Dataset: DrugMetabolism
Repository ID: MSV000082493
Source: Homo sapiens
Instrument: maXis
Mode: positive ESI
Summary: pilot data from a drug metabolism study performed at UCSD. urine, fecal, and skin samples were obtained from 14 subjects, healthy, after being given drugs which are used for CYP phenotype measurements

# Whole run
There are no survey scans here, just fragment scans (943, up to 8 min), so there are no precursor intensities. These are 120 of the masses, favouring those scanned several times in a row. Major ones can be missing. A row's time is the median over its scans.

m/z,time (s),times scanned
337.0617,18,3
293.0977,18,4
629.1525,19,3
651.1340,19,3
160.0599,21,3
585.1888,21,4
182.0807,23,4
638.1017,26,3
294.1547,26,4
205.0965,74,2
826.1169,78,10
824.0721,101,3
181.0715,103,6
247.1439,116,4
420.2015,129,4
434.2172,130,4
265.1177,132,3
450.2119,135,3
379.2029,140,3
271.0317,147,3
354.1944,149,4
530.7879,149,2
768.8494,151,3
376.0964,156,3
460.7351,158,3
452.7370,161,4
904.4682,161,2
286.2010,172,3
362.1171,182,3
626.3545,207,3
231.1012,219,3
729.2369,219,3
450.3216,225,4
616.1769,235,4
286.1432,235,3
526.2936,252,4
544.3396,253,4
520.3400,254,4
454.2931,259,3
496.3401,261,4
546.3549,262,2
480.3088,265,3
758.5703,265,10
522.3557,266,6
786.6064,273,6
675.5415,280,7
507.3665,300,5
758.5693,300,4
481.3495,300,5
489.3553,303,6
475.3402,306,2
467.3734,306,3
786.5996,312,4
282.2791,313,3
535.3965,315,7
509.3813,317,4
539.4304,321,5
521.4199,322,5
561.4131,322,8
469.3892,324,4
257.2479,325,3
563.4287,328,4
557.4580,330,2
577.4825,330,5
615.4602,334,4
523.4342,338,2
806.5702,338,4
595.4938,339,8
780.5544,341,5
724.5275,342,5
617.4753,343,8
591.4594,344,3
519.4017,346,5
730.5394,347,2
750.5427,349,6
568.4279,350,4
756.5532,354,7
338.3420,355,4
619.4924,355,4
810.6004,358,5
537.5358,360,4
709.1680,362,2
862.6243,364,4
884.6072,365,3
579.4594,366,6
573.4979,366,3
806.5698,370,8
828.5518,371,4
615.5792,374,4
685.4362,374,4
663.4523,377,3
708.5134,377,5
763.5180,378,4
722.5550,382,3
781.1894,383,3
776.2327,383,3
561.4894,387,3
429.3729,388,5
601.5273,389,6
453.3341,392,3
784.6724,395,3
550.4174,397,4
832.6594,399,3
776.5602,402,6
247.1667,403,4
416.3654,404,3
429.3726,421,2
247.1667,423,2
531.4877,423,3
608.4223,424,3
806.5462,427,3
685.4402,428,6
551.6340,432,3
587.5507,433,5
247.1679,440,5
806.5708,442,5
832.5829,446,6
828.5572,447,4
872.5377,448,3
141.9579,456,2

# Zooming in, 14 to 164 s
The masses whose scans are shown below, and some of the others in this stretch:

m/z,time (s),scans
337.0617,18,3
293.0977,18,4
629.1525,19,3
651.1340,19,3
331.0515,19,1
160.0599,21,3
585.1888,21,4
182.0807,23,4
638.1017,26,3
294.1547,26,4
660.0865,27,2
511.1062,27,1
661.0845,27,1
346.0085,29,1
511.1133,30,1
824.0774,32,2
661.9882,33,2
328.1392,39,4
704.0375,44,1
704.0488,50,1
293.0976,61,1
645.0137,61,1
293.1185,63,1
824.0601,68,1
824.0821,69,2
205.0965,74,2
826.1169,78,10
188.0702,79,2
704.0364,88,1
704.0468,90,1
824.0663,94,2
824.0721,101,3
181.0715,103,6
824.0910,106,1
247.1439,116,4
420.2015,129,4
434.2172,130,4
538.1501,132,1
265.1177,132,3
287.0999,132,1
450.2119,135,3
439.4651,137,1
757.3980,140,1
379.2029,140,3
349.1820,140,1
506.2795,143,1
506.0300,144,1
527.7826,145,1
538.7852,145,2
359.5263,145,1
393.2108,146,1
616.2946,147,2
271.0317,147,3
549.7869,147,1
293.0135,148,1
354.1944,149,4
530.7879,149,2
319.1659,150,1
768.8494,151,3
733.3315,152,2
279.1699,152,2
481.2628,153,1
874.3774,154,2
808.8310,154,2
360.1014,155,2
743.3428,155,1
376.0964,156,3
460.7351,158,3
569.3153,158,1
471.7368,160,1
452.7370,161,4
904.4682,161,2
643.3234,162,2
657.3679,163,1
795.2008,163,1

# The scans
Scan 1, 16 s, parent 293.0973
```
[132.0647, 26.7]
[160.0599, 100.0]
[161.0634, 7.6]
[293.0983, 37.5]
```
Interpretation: C10H16N2O8, seen as [M+H]+. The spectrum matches EDTA, O=C(O)CN(CCN(CC(=O)O)CC(=O)O)CC(=O)O (MSI level 2). Compound class: Carboxylic acids and derivatives.
Annotated peaks: 132.0647 = C5H10NO3+; 160.0599 = C6H10NO4+ (piece *CCN(CC(=O)O)CC(=O)O); 293.0983 = C10H17N2O8+ precursor

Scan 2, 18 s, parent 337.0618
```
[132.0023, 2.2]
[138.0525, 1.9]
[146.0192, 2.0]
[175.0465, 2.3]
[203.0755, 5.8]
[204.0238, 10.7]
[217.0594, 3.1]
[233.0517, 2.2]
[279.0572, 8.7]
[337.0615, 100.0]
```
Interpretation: Elutes with scan 1, and together they fit one molecule, C10H16N2O8, as [M+H]+ there and [M+2Na-H]+ here. From this scan alone: Best ion formula, uncertain: C10H9N8O6+. A better scan would help confirm this. (p = 0.76).
Annotated peaks: 146.0192 = C3H4N3O4+; 204.0238 = C5H6N3O6+; 217.0594 = C9H7N5O2+•; 279.0572 = C8H7N8O4+ loss of C2H2O2; 337.0615 = C10H9N8O6+ precursor

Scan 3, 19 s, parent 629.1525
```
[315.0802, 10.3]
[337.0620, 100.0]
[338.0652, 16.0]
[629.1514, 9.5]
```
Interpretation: Formula candidates: C27H33O15S+ 0.14. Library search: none.

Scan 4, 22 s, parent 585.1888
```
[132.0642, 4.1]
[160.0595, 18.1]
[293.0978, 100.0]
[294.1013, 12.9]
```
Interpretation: Appears at about the same time as scan 1, and the two masses fit one molecule, C10H16N2O8, as [M+H]+ there and [2M+H]+ here. The ion is then C20H33N4O16+.
Annotated peaks: 132.0642 = C5H10NO3+; 160.0595 = C6H10NO4+; 293.0978 = C10H17N2O8+

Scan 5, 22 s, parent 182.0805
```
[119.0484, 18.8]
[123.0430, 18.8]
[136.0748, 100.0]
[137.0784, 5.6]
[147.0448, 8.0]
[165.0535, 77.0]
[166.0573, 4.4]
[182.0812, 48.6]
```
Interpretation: Neutral formula C9H11NO3 ([M+H]+); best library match Tyrosine, SMILES NC(Cc1ccc(O)cc1)C(=O)O. Stereochemistry is not determined. (Organic acids and derivatives / Carboxylic acids and derivatives).
Annotated peaks: 119.0484 = C8H7O+ loss of CH5NO2; 123.0430 = C7H7O2+ loss of C2H5NO; 136.0748 = C8H10NO+ loss of CH2O2; 165.0535 = C9H9O3+ loss of NH3; 182.0812 = C9H12NO3+ precursor

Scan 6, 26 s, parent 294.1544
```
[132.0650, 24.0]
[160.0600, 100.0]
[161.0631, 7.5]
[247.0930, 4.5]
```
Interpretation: Likely formula C12H23NO7 ([M+H]+, ion C12H24NO7+). (p = 0.77). Likely class: Carboxylic acids and derivatives.
Annotated peaks: 132.0650 = C5H10NO3+; 160.0600 = C6H10NO4+

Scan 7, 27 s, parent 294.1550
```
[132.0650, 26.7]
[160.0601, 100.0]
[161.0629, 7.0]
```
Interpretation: Likely formula C12H23NO7 ([M+H]+, ion C12H24NO7+). (p = 0.77). Likely class: Carboxylic acids and derivatives.
Annotated peaks: 132.0650 = C5H10NO3+; 160.0601 = C6H10NO4+

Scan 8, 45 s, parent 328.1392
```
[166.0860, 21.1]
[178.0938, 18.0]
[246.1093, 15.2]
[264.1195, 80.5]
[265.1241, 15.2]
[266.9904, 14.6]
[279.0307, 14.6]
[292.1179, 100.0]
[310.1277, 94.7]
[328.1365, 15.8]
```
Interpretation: Likely formula C15H21NO7 ([M+H]+, ion C15H22NO7+). (p = 0.70).
Annotated peaks: 166.0860 = C9H12NO2+; 292.1179 = C15H18NO5+ loss of 2 H2O; 310.1277 = C15H20NO6+ loss of H2O; 328.1365 = C15H22NO7+ precursor

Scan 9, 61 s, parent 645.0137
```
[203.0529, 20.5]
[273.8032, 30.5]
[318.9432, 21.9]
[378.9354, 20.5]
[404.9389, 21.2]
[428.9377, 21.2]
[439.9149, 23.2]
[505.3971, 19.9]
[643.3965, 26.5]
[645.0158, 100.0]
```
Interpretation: Likely inorganic or metal-containing ion. (p = 0.65)

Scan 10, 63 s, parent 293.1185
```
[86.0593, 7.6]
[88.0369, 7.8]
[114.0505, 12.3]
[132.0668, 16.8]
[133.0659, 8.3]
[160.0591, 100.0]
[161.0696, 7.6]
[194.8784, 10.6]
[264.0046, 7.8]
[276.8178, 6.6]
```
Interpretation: Low-mass fragments fit 86.0593 C4H8NO+. No formula scored well. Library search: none.

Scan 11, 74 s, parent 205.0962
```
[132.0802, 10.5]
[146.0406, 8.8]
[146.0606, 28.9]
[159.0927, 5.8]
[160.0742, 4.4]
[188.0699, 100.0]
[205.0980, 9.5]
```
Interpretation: [M+H]+ of C11H12N2O2; a weak lead is Tryptophan, NC(Cc1c[nH]c2ccccc12)C(=O)O or something close to it. A better scan would help confirm this. (p = 0.65).
Annotated peaks: 132.0802 = C9H10N+ loss of C2H3NO2; 160.0742 = C10H10NO+ loss of CH3NO; 188.0699 = C11H10NO2+ loss of NH3; 205.0980 = C11H13N2O2+ precursor
Chance of each structure for C11H12N2O2 [M+H]+: Tryptophan, NC(Cc1c[nH]c2ccccc12)C(=O)O, p=0.32; 2-(1H-indol-3-ylmethylamino)acetic acid, O=C(O)CNCc1c[nH]c2ccccc12, p=0.11; other, p=0.57

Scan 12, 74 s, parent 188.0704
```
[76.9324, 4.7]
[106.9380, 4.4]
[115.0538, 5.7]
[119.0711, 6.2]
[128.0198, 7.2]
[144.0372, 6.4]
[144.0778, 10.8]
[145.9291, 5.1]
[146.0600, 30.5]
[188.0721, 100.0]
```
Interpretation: Mass differences fit C2H2O to 146.0600. Low-mass fragments fit 115.0538 C9H7+. No formula scored well. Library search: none.

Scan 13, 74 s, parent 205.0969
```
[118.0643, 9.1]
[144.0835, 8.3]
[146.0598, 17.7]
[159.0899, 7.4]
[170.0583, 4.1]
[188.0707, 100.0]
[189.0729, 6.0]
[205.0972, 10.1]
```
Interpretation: Level 2: Tryptophan | C11H12N2O2 | [M+H]+ | NC(Cc1c[nH]c2ccccc12)C(=O)O Ambiguous: O=C(O)CNCc1c[nH]c2ccccc12 fits too. Class: Organoheterocyclic compounds / Indoles and derivatives.
Annotated peaks: 118.0643 = C8H8N+ loss of C3H5NO2; 146.0598 = C9H8NO+ loss of C2H5NO; 188.0707 = C11H10NO2+ loss of NH3; 205.0972 = C11H13N2O2+ precursor

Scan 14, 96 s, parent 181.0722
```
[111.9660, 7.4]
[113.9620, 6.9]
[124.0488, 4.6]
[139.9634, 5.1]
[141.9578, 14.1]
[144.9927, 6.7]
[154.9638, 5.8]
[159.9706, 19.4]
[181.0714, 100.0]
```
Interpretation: Likely inorganic or metal-containing ion. (p = 0.80)

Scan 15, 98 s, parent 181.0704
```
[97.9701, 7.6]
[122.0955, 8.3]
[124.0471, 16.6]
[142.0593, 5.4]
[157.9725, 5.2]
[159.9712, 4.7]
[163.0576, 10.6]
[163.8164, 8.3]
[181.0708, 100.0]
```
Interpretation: Best ion formula, uncertain: C6H13O6+.

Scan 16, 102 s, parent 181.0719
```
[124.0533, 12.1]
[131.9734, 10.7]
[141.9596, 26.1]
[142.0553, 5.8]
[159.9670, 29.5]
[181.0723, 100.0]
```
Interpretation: Best ion formula, uncertain: C7H9N4O2+.

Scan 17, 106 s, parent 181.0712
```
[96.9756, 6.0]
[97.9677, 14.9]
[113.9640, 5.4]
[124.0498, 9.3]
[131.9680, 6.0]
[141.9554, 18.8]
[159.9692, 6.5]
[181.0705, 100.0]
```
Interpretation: Ion formula C7H9N4O2+; adduct and structure open.

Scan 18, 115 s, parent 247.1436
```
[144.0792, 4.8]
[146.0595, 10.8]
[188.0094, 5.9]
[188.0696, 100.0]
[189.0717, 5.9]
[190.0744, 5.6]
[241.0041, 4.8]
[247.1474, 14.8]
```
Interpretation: Best ion formula, uncertain: C14H19N2O2+. A better scan would help confirm this. (p = 0.88).
Annotated peaks: 146.0595 = C9H8NO+; 188.0696 = C11H10NO2+ loss of C3H9N

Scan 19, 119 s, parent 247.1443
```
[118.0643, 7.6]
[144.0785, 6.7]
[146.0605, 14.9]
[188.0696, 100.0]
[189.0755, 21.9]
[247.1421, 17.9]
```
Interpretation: Best ion formula, uncertain: C14H19N2O2+. A better scan would help confirm this. (p = 0.89).
Annotated peaks: 118.0643 = C8H8N+; 146.0605 = C9H8NO+; 188.0696 = C11H10NO2+ loss of C3H9N; 247.1421 = C14H19N2O2+ precursor

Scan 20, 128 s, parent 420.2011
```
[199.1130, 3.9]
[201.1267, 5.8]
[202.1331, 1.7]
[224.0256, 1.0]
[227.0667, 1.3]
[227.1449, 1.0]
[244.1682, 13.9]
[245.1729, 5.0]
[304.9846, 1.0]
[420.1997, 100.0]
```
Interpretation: Likely formula C22H29NO7 ([M+H]+, ion C22H30NO7+). A better scan would help confirm this. (p = 0.74).
Annotated peaks: 201.1267 = C14H17O+; 244.1682 = C16H22NO+; 420.1997 = C22H30NO7+ precursor
Chance of each structure for C22H29NO7 [M+H]+: O=C(O)C1OC(Oc2ccc3c(c2)C24CCCCC2C(C3)NCC4)C(O)C(O)C1O, p=0.35; O=C(O)C1OC(Oc2ccc3c(c2)C24CCNC(CC2)CC4CC3)C(O)C(O)C1O, p=0.09; other, p=0.56

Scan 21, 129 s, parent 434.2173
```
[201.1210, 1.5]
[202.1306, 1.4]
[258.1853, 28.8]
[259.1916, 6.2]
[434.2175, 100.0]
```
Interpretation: [M+H]+ of C23H31NO7; a weak lead is dextrorphan O-glucuronide, CN1CCC23CCCCC2C1Cc1ccc(OC2OC(C(=O)O)C(O)C(O)C2O)cc13 or something close to it. (p = 0.62). Likely class: Morphinans. A better scan would help confirm this.
Annotated peaks: 258.1853 = C17H24NO+; 434.2175 = C23H32NO7+ precursor

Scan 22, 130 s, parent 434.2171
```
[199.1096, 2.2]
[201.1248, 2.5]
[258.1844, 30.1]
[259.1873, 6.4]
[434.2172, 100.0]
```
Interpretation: [M+H]+ of C23H31NO7; a weak lead is dextrorphan O-glucuronide, CN1CCC23CCCCC2C1Cc1ccc(OC2OC(C(=O)O)C(O)C(O)C2O)cc13 or something close to it. (p = 0.67). Likely class: Morphinans. A better scan would help confirm this.
Annotated peaks: 258.1844 = C17H24NO+; 434.2172 = C23H32NO7+ precursor

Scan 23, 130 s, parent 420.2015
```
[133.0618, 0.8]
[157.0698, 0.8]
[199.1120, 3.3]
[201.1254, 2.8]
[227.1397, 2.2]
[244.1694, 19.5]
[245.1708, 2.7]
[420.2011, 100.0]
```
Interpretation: Likely formula C22H29NO7 ([M+H]+, ion C22H30NO7+). A better scan would help confirm this. (p = 0.74).
Annotated peaks: 199.1120 = C14H15O+; 244.1694 = C16H22NO+; 420.2011 = C22H30NO7+ precursor
Chance of each structure for C22H29NO7 [M+H]+: O=C(O)C1OC(Oc2ccc3c(c2)C24CCCCC2C(C3)NCC4)C(O)C(O)C1O, p=0.35; O=C(O)C1OC(Oc2ccc3c(c2)C24CCNC(CC2)CC4CC3)C(O)C(O)C1O, p=0.09; other, p=0.56

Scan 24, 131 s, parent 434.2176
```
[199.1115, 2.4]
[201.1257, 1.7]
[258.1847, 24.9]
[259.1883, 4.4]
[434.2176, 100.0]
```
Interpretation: [M+H]+ of C23H31NO7; a weak lead is dextrorphan O-glucuronide, CN1CCC23CCCCC2C1Cc1ccc(OC2OC(C(=O)O)C(O)C(O)C2O)cc13 or something close to it. (p = 0.68). Likely class: Morphinans.
Annotated peaks: 199.1115 = C14H15O+; 201.1257 = C14H17O+; 258.1847 = C17H24NO+; 434.2176 = C23H32NO7+ precursor

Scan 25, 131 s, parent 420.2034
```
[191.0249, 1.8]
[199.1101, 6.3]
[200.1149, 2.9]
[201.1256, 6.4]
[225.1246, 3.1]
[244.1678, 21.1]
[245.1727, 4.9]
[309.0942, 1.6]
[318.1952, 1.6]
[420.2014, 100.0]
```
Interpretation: Likely formula C22H29NO7 ([M+H]+, ion C22H30NO7+). A better scan would help confirm this. (p = 0.73).
Annotated peaks: 199.1101 = C14H15O+; 244.1678 = C16H22NO+; 420.2014 = C22H30NO7+ precursor
Chance of each structure for C22H29NO7 [M+H]+: O=C(O)C1OC(Oc2ccc3c(c2)C24CCCCC2C(C3)NCC4)C(O)C(O)C1O, p=0.35; O=C(O)C1OC(Oc2ccc3c(c2)C24CCNC(CC2)CC4CC3)C(O)C(O)C1O, p=0.09; other, p=0.56

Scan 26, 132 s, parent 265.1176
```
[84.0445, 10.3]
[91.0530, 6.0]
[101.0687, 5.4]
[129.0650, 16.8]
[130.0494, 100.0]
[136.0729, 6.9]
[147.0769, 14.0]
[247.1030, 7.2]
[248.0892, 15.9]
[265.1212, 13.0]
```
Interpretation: C13H16N2O4, seen as [M+H]+. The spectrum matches Phenylacetylglutamine, c1cccc(CC(=O)NC(CCC(N)=O)C(=O)O)c1 (MSI level 2). Isomers are not excluded. Belongs to Organic acids and derivatives / Carboxylic acids and derivatives.
Annotated peaks: 84.0445 = C4H6NO+; 91.0530 = C7H7+ benzyl/tropylium; 129.0650 = C5H9N2O2+; 130.0494 = C5H8NO3+ (piece *C(CCC(N)=O)C(=O)O); 147.0769 = C5H11N2O3+ (piece *NC(CCC(N)=O)C(=O)O)

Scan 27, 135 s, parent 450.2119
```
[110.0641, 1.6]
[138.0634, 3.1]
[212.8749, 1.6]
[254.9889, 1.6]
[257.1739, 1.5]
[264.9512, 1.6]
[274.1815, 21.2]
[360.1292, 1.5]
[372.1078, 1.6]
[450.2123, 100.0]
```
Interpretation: Best ion formula, uncertain: C23H32NO8+. A better scan would help confirm this.

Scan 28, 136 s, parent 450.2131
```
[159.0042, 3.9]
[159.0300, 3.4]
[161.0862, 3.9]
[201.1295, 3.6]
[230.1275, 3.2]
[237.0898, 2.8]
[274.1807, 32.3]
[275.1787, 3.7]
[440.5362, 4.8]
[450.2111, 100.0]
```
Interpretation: Best ion formula, uncertain: C23H32NO8+. A better scan would help confirm this.

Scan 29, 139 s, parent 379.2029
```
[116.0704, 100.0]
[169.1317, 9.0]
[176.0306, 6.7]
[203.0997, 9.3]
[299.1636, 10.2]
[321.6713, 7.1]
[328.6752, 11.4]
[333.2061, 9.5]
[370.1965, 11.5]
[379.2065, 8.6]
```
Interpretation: Low-mass fragments fit 116.0704 C5H10NO2+. No formula scored well. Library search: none.

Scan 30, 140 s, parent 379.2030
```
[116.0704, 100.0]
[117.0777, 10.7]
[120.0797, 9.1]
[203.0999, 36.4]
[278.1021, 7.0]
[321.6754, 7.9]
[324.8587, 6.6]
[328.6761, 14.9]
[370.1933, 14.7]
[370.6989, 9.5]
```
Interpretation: Low-mass fragments fit 120.0797 C8H10N+, 116.0704 C5H10NO2+. No formula scored well. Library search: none.

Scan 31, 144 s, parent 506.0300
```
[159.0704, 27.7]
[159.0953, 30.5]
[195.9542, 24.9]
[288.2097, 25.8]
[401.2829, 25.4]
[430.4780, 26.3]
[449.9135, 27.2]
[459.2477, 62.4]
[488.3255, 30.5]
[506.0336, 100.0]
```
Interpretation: No formula scored well. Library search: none.

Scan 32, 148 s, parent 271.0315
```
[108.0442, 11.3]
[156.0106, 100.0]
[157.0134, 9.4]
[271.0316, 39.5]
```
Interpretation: Neutral formula C9H10N4O2S2 ([M+H]+); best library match sulfamethizole, SMILES Cc1nnc(NS(=O)(=O)c2ccc(N)cc2)s1. Belongs to Benzenoids > Benzene and substituted derivatives.
Annotated peaks: 108.0442 = C6H6NO+; 156.0106 = C6H6NO2S+ (piece *S(=O)(=O)c1ccc(N)cc1); 271.0316 = C9H11N4O2S2+ precursor

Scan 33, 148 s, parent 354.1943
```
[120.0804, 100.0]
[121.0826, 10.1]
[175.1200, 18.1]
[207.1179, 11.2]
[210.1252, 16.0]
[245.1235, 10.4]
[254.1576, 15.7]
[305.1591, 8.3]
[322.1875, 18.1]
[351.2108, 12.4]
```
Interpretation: Low-mass fragments fit 120.0804 C8H10N+. Commonly read as 120.0804 (phenylalanine immonium), though other structures fit. Formula candidates: C15H32NO6S+ 0.12. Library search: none.

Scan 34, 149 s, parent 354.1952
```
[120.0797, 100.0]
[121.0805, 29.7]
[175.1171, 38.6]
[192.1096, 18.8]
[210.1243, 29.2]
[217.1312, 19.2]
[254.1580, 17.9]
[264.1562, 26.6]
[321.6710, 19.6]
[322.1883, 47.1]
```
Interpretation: Low-mass fragments fit 120.0797 C8H10N+. Commonly read as 120.0797 (phenylalanine immonium), though other structures fit. No formula scored well. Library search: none.

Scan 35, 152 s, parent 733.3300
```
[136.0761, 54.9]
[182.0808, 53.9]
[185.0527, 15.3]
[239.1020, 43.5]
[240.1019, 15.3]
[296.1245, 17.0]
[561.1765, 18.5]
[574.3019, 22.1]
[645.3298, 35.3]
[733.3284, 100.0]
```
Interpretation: No formula scored well. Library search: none.

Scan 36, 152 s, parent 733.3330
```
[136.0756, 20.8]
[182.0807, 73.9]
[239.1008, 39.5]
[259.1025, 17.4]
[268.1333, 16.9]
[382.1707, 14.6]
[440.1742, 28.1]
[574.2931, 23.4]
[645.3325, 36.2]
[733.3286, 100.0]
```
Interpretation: Low-mass fragments fit 136.0756 C8H10NO+. Commonly read as 136.0756 (tyrosine immonium), though other structures fit. No formula scored well. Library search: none.

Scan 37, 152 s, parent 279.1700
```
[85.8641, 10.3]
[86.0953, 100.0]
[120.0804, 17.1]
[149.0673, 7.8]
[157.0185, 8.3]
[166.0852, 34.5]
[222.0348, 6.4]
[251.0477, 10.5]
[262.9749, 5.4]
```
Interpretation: [M+H]+ of C15H22N2O3; a weak lead is H-Leu-Phe-OH, CC(C)CC(N)C(=O)NC(Cc1ccccc1)C(=O)O or something close to it. (p = 0.51). Likely class: Carboxylic acids and derivatives.
Annotated peaks: 86.0953 = C5H12N+; 120.0804 = C8H10N+; 166.0852 = C9H12NO2+

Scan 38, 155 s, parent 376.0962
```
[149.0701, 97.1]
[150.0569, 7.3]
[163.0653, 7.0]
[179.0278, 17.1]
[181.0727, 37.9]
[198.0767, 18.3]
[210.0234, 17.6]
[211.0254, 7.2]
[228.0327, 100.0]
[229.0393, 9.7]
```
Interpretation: C17H17N3O5S, [M+H]+, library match (level 2). SMILES COc1ccc2[nH]c(S(=O)Cc3ncc(C(=O)O)c(OC)c3C)nc2c1.
Annotated peaks: 149.0701 = C8H9N2O+ (piece *c1nc2cc(OC)ccc2[nH]1); 150.0569 = C5H12NO2S+; 181.0727 = C9H11NO3+•; 228.0327 = C9H10NO4S+ (piece *S(=O)Cc1ncc(C(=O)O)c(OC)c1C)

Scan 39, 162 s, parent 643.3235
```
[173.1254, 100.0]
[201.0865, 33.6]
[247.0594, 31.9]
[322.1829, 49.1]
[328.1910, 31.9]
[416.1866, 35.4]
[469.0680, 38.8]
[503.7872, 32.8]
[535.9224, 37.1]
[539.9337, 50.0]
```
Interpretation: No formula scored well. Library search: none.

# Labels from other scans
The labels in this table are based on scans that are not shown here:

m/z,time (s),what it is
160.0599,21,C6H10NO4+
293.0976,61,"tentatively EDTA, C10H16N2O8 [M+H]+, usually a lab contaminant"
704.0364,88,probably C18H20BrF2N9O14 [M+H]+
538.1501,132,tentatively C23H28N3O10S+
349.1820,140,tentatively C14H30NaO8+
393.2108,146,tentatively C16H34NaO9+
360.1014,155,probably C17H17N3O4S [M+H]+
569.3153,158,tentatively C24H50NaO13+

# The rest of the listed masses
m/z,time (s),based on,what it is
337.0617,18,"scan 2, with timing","tentatively C10H9N8O6+, though it may just be [M+2Na-H]+ of the molecule that gives 293.0977 (putatively EDTA), usually a lab contaminant"
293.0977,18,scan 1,"putatively EDTA, C10H16N2O8 [M+H]+, usually a lab contaminant"
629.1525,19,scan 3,unlabelled
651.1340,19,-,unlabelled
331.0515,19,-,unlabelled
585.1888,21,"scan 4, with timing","probably [2M+H]+ of the molecule that gives 293.0977 (putatively EDTA), usually a lab contaminant"
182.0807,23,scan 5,"putatively Tyrosine, C9H11NO3 [M+H]+"
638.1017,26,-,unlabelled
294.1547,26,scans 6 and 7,probably C12H23NO7 [M+H]+
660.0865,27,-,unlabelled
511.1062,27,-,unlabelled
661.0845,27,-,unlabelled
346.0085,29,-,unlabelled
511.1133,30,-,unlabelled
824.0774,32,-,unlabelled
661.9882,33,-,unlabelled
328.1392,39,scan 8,probably C15H21NO7 [M+H]+
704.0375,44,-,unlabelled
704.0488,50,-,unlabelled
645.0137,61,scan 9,probably an inorganic or metal-containing ion
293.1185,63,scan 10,unlabelled
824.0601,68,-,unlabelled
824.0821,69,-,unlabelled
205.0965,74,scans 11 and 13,"putatively Tryptophan or an isomer, C11H12N2O2 [M+H]+"
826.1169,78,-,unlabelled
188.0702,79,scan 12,unlabelled
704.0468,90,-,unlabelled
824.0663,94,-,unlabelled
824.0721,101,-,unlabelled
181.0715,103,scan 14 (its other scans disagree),probably an inorganic or metal-containing ion
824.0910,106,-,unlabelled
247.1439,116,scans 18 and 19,tentatively C14H19N2O2+
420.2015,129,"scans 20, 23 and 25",probably C22H29NO7 [M+H]+
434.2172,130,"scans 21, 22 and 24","tentatively dextrorphan O-glucuronide or an isomer, C23H31NO7 [M+H]+"
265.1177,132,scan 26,"putatively Phenylacetylglutamine, C13H16N2O4 [M+H]+"
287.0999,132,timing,probably [M+Na]+ of the molecule that gives 265.1177 (putatively Phenylacetylglutamine)
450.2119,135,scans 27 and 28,tentatively C23H32NO8+
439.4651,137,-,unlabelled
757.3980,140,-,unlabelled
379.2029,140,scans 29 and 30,unlabelled
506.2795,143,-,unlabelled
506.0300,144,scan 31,unlabelled
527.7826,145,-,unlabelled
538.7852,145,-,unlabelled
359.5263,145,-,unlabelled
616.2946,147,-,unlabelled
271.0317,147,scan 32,"putatively sulfamethizole, C9H10N4O2S2 [M+H]+, often an added standard"
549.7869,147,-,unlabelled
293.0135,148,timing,"probably [M+Na]+ of the molecule that gives 271.0317 (putatively sulfamethizole), often an added standard"
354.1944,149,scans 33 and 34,unlabelled
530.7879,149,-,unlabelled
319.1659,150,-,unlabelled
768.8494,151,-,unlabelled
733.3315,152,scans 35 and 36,unlabelled
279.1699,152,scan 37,"tentatively H-Leu-Phe-OH or an isomer, C15H22N2O3 [M+H]+"
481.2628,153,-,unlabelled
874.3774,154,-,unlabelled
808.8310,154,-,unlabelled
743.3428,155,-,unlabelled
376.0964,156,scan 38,"putatively COc1ccc2[nH]c(S(=O)Cc3ncc(C(=O)O)c(OC)c3C)nc2c1, C17H17N3O5S [M+H]+"
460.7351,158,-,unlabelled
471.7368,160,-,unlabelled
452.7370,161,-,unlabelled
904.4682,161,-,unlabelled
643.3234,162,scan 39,unlabelled
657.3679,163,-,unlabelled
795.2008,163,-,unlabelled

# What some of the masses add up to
- At 18 s, 2 masses probably come from one molecule, putatively EDTA (C10H16N2O8), usually a lab contaminant: 293.0977 [M+H]+ and 585.1888 [2M+H]+.
- At 132 s, 2 masses probably come from one molecule, putatively Phenylacetylglutamine (C13H16N2O4): 265.1177 [M+H]+ and 287.0999 [M+Na]+.
- At 147 s, 2 masses probably come from one molecule, putatively sulfamethizole (C9H10N4O2S2), often an added standard: 271.0317 [M+H]+ and 293.0135 [M+Na]+.